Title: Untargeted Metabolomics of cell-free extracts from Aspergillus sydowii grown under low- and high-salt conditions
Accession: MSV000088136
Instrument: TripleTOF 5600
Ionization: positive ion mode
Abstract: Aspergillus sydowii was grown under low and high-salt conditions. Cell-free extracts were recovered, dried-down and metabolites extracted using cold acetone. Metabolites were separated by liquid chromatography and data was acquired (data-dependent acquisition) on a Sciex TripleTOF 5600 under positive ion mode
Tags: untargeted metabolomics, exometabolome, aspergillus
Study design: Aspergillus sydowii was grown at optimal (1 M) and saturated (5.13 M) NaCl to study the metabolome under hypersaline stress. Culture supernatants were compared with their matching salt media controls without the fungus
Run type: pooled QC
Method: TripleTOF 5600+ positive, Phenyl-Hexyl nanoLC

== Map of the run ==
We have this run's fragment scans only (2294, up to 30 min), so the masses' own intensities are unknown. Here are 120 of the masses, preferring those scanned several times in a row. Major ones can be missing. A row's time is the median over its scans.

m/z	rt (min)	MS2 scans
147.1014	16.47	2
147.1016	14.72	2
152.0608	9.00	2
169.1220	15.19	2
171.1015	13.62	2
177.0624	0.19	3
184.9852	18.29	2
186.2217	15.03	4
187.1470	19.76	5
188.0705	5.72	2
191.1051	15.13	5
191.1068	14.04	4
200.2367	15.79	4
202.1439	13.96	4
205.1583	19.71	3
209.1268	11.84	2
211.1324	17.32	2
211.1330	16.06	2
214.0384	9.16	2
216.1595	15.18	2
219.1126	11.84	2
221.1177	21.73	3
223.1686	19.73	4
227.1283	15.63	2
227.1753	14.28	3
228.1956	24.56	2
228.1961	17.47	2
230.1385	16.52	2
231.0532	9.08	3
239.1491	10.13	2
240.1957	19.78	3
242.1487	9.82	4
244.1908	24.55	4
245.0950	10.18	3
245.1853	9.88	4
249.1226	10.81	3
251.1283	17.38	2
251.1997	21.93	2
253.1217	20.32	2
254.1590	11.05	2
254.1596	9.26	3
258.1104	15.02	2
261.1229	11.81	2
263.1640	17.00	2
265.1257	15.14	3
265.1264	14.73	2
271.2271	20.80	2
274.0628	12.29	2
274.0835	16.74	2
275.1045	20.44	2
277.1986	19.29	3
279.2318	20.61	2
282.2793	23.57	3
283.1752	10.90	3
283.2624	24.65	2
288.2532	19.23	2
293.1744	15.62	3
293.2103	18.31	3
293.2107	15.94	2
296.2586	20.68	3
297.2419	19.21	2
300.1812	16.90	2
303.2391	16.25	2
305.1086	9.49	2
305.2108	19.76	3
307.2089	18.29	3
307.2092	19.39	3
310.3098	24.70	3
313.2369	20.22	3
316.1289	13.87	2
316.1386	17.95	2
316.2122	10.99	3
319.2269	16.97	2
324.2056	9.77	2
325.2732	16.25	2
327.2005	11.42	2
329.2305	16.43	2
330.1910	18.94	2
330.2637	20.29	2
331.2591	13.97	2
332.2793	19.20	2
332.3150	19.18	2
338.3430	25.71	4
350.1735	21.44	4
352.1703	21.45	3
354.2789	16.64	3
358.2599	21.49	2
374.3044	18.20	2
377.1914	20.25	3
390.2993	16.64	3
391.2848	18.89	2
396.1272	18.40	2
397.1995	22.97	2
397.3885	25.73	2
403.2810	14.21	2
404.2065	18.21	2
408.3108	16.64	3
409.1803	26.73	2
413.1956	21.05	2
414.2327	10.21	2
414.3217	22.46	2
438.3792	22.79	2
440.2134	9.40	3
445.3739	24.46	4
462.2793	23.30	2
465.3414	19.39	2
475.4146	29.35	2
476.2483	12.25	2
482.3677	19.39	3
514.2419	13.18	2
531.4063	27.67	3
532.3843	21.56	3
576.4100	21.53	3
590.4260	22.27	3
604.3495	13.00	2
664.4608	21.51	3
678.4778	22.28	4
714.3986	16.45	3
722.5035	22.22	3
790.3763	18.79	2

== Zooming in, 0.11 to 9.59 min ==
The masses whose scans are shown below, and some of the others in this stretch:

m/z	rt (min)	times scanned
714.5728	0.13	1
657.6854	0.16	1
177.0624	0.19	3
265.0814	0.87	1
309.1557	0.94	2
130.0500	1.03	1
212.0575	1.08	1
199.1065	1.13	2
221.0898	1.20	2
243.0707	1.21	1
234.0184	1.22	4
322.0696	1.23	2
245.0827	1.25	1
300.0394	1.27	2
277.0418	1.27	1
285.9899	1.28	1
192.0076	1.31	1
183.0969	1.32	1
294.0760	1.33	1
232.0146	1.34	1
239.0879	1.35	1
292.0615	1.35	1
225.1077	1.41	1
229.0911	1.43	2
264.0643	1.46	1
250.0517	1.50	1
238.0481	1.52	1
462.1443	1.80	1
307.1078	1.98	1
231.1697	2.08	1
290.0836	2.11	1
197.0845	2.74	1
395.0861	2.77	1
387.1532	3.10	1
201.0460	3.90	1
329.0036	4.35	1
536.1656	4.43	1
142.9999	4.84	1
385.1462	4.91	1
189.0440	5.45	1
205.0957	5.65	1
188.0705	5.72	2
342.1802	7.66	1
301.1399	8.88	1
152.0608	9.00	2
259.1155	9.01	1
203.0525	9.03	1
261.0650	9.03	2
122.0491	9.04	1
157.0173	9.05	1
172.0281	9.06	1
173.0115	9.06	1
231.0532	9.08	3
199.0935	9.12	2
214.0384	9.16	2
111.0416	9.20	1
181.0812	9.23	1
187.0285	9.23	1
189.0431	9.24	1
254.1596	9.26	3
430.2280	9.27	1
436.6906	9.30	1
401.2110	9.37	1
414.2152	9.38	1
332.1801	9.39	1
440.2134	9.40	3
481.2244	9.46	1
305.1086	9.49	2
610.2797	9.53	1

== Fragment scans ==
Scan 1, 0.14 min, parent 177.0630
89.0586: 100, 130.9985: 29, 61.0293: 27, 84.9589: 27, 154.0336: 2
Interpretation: By mass alone: 61.0293 C2H5O2+.

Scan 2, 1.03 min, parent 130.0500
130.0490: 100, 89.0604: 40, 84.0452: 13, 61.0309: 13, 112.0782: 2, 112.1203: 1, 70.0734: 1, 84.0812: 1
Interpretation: Likely formula C5H7NO3 ([M+H]+, ion C5H8NO3+).

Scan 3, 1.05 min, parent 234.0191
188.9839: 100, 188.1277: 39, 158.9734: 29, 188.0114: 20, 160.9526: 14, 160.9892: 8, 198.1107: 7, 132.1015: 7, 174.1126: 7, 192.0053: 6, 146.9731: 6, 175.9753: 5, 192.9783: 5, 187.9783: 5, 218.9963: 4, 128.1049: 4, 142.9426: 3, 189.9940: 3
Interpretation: Likely inorganic or metal-containing ion. Confidence 0.80.

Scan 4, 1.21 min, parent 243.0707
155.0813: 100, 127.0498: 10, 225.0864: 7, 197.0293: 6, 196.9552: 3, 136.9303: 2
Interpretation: By mass alone: 127.0498 C5H7N2O2+. Formula candidates: C8H11N4O5+ 0.12.

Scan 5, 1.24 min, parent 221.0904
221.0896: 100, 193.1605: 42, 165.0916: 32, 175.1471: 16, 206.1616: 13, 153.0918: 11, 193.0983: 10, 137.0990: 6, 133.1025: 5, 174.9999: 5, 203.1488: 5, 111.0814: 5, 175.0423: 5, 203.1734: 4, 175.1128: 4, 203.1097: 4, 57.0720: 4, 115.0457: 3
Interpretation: Ion formula probably C9H14N2NaO3+. This ion alone may not settle the call.

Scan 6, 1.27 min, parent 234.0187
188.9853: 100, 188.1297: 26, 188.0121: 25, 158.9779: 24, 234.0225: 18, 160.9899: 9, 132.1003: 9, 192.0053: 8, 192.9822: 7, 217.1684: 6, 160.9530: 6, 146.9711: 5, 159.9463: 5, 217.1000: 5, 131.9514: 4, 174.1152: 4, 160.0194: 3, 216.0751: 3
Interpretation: Likely inorganic or metal-containing ion. Confidence 0.80.

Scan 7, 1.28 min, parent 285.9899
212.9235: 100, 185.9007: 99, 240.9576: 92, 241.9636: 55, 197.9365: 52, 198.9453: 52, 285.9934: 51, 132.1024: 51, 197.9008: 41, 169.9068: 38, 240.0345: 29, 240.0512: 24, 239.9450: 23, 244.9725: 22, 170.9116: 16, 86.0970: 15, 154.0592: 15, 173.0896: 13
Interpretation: Likely inorganic or metal-containing ion. Confidence 0.80.

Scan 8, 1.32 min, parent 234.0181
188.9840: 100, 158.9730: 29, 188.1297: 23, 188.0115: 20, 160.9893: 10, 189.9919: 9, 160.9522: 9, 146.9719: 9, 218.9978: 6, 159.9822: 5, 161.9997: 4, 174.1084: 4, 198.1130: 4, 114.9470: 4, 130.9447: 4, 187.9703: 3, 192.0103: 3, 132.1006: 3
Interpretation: Likely inorganic or metal-containing ion. Confidence 0.80.

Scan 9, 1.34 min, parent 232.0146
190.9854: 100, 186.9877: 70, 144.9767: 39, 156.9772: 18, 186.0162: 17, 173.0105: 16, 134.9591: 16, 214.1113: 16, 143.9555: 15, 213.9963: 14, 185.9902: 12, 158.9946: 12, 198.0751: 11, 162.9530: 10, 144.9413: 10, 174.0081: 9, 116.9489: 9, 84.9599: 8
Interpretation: Likely inorganic or metal-containing ion. Confidence 0.80.

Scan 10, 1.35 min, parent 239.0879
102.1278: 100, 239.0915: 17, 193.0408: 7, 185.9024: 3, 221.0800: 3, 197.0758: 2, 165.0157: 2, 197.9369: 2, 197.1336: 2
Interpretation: Formula candidates: C8H19N2O2S2+ 0.34.

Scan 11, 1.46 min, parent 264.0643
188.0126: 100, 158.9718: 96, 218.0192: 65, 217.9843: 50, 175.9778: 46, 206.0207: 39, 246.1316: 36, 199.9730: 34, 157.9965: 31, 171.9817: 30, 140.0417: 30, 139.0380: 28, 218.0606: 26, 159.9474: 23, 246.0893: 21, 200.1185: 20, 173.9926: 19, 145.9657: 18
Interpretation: Mass differences fit CH2O2 to 218.0606.

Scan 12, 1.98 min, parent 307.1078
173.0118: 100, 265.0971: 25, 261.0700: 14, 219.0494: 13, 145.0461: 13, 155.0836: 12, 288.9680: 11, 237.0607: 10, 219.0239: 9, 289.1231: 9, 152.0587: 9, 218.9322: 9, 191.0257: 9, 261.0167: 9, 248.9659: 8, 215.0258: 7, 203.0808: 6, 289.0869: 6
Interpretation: Ion formula probably C18H15N2O3+. Confidence 0.60.
Peaks: m/z 203.0808 C11H11N2O2+; m/z 265.0971 C16H13N2O2+ (C2H2O lost)

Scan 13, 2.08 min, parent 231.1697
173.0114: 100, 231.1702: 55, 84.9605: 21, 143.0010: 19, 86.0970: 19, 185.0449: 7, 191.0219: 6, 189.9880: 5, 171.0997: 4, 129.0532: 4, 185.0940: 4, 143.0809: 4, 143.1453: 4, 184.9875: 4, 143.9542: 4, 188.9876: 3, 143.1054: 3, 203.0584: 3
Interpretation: Ion formula probably C11H23N2O3+. This spectrum alone may not be enough to confirm it. Some main peaks are unassigned, so the spectrum may be mixed.

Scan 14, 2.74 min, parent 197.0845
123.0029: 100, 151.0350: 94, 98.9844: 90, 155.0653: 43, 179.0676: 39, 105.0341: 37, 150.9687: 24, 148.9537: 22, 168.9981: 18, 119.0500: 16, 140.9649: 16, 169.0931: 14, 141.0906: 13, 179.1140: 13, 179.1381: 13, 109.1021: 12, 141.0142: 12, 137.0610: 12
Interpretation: By mass alone: 109.1021 C8H13+.

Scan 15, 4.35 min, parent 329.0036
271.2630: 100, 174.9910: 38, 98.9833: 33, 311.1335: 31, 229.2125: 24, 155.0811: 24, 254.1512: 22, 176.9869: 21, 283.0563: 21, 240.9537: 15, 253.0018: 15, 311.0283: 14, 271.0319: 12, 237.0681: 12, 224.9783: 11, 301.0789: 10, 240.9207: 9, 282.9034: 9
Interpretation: No annotation.

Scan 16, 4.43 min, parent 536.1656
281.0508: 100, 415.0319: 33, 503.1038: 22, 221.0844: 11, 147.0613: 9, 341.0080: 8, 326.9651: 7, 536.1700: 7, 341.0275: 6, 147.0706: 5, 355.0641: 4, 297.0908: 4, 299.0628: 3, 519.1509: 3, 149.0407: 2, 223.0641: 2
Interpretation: Likely siloxane background ion. Confidence 0.95.

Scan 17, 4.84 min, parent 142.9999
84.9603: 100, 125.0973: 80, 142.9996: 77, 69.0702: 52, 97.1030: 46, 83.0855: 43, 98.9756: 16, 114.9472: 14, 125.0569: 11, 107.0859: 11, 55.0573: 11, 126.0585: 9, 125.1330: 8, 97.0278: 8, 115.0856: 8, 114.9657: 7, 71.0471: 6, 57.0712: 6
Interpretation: No confident match or formula.

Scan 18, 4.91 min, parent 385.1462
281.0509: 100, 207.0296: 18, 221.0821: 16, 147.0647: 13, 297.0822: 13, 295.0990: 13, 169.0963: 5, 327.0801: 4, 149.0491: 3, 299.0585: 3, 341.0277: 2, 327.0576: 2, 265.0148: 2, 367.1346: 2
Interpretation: Likely siloxane background ion. Confidence 0.95.

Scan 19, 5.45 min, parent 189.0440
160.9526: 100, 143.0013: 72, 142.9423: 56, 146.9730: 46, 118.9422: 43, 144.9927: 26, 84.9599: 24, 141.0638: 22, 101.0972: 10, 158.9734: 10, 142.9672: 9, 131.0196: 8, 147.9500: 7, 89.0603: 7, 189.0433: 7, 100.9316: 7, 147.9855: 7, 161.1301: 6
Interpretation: Likely metal adduct ion. Confidence 0.54.

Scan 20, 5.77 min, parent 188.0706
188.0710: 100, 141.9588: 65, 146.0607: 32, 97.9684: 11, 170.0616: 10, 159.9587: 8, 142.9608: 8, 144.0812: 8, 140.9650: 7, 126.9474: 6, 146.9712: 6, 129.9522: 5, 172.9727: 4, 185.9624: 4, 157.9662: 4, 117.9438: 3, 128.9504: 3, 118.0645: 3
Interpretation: The ion is C11H10NO2+.

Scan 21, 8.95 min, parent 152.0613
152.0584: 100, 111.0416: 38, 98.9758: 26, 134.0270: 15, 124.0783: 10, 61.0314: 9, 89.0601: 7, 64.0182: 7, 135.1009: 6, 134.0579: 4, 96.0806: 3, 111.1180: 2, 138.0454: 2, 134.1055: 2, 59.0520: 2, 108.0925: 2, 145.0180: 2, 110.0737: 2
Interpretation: By mass alone: 89.0601 C4H9O2+. Commonly read as 89.0601 (polyethylene glycol unit), though other structures fit.

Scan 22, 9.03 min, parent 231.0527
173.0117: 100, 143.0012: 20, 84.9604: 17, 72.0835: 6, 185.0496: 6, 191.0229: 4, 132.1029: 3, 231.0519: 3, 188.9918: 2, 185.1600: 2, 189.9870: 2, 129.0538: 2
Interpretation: Formula candidates: C6H15O7S+ 0.17.

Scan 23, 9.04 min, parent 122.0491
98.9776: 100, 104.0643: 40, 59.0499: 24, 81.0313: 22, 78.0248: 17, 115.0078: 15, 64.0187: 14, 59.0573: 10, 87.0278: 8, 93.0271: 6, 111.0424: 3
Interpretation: By mass alone: 64.0187 C4H2N+, 59.0499 C3H7O+.

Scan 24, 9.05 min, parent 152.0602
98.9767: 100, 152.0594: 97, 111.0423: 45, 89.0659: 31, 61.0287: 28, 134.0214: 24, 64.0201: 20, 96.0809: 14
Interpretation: Unknown.

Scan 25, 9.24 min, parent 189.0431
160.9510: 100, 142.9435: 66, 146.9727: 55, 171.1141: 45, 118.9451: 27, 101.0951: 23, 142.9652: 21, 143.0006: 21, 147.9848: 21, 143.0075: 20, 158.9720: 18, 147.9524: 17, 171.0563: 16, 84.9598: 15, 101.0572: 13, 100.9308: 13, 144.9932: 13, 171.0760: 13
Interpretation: Likely metal adduct ion. Confidence 0.54.

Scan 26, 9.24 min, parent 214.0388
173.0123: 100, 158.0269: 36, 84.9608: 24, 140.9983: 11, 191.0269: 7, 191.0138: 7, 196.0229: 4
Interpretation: Not annotated.

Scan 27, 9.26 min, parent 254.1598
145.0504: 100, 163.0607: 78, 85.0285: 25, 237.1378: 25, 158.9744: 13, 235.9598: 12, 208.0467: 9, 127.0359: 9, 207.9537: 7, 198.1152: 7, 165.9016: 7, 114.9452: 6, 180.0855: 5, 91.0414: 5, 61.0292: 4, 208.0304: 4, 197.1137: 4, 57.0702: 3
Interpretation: The ion is C10H24NO6+. This scan alone may not settle the call. Some main peaks are unassigned, so the spectrum may be mixed.

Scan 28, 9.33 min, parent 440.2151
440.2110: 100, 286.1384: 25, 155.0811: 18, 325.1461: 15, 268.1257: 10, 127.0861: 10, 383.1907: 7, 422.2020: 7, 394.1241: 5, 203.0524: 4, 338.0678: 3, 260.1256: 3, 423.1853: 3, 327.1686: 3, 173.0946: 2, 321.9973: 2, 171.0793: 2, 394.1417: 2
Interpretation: [M+H]+ of C19H29N5O7; a weak lead is NCC(=O)N1CCCC1C(=O)N1CC(O)CC1C(=O)NCC(=O)N1CCCC1C(=O)O or something close to it. Confidence 0.52.
Possible structures for C19H29N5O7 [M+H]+ (probability): NCC(=O)N1CCCC1C(=O)N1CC(O)CC1C(=O)NCC(=O)N1CCCC1C(=O)O 0.44; not listed 0.56
Peaks: m/z 127.0861 C6H11N2O+; m/z 155.0811 C7H11N2O2+; m/z 203.0524 C6H9N3O5+•; m/z 260.1256 C10H18N3O5+; m/z 268.1257 C7H18N5O6+; m/z 286.1384 C12H20N3O5+; m/z 383.1907 C17H27N4O6+ (C2H3NO lost); m/z 422.2020 C19H28N5O6+ (H2O lost); m/z 423.1853 C19H27N4O7+ (NH3 lost); m/z 440.2110 precursor

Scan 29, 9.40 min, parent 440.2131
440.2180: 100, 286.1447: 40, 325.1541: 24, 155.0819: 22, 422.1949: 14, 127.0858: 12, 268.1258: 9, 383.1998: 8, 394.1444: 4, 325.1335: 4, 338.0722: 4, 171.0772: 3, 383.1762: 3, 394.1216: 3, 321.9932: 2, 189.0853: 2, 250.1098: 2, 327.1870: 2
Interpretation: [M+H]+ of C19H29N5O7; a weak lead is NCC(=O)N1CCCC1C(=O)N1CC(O)CC1C(=O)NCC(=O)N1CCCC1C(=O)O or something close to it. This scan alone may not settle the call. Confidence 0.61.
Peaks: m/z 127.0858 C6H11N2O+; m/z 155.0819 C7H11N2O2+; m/z 171.0772 C7H11N2O3+; m/z 268.1258 C7H18N5O6+; m/z 286.1447 C17H20NO3+; m/z 440.2180 precursor

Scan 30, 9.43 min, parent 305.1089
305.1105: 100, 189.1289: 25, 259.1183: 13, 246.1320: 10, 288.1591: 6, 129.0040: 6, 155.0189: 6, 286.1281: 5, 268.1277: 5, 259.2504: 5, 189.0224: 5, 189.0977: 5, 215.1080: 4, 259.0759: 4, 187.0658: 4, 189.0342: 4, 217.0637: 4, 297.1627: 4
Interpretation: No annotation.

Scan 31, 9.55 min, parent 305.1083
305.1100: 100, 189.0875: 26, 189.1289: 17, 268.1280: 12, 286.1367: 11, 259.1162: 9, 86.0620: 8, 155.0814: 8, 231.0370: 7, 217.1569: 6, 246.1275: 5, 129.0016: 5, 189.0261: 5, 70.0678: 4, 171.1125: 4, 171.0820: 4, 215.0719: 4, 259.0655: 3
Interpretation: Mass differences fit C2H6O to 259.0655.

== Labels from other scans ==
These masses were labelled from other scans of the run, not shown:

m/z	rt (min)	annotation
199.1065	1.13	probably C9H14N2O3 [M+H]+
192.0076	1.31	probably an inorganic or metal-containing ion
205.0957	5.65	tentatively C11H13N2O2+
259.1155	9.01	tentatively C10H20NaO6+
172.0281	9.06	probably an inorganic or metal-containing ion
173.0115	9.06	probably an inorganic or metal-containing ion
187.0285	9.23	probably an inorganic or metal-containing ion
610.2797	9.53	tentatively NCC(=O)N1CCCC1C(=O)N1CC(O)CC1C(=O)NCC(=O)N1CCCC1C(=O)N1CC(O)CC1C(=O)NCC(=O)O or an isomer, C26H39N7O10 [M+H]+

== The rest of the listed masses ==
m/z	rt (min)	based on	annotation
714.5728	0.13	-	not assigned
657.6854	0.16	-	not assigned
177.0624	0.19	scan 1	not assigned
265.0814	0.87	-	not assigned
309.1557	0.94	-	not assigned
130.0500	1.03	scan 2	probably C5H7NO3 [M+H]+
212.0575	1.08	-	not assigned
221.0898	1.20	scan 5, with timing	probably [M+Na]+ of the molecule that gives 199.1065 (C9H14N2O3)
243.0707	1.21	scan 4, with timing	probably [M+2Na-H]+ of the molecule that gives 199.1065 (C9H14N2O3)
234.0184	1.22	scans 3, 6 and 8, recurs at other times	probably an inorganic or metal-containing ion (perhaps background, or a peak's tail)
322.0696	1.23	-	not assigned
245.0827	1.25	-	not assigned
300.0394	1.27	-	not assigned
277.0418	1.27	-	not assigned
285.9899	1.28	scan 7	probably an inorganic or metal-containing ion
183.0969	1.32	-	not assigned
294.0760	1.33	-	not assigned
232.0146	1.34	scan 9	probably an inorganic or metal-containing ion
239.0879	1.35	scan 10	not assigned
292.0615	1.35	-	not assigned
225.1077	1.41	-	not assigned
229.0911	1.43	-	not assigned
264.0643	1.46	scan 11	not assigned
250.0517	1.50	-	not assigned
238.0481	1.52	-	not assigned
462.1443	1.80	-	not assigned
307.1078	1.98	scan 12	tentatively C18H15N2O3+
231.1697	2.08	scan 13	tentatively C11H23N2O3+ (the spectrum may be mixed)
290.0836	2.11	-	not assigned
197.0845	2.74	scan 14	not assigned
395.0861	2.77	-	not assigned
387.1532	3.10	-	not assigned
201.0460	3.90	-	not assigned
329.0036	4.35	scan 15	not assigned
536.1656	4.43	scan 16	probably a siloxane background ion
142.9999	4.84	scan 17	not assigned
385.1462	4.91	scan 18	probably a siloxane background ion
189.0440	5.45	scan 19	probably a metal adduct ion
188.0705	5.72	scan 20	probably C11H10NO2+
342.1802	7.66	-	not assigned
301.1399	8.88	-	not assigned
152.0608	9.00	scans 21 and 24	not assigned
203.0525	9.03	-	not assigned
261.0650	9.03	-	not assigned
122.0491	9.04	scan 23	not assigned
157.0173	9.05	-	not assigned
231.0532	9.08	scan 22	not assigned
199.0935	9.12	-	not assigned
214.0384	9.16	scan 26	not assigned
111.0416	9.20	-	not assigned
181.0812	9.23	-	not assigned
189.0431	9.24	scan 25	probably a metal adduct ion
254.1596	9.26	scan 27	probably C10H24NO6+ (the spectrum may be mixed)
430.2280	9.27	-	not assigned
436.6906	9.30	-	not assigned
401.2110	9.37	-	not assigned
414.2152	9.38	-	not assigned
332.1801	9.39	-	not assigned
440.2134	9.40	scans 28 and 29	tentatively NCC(=O)N1CCCC1C(=O)N1CC(O)CC1C(=O)NCC(=O)N1CCCC1C(=O)O or an isomer, C19H29N5O7 [M+H]+
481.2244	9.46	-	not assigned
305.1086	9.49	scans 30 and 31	not assigned

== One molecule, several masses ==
- At 1.13 min, 3 masses probably come from one molecule, C9H14N2O3: 199.1065 [M+H]+, 221.0898 [M+Na]+ and 243.0707 [M+2Na-H]+.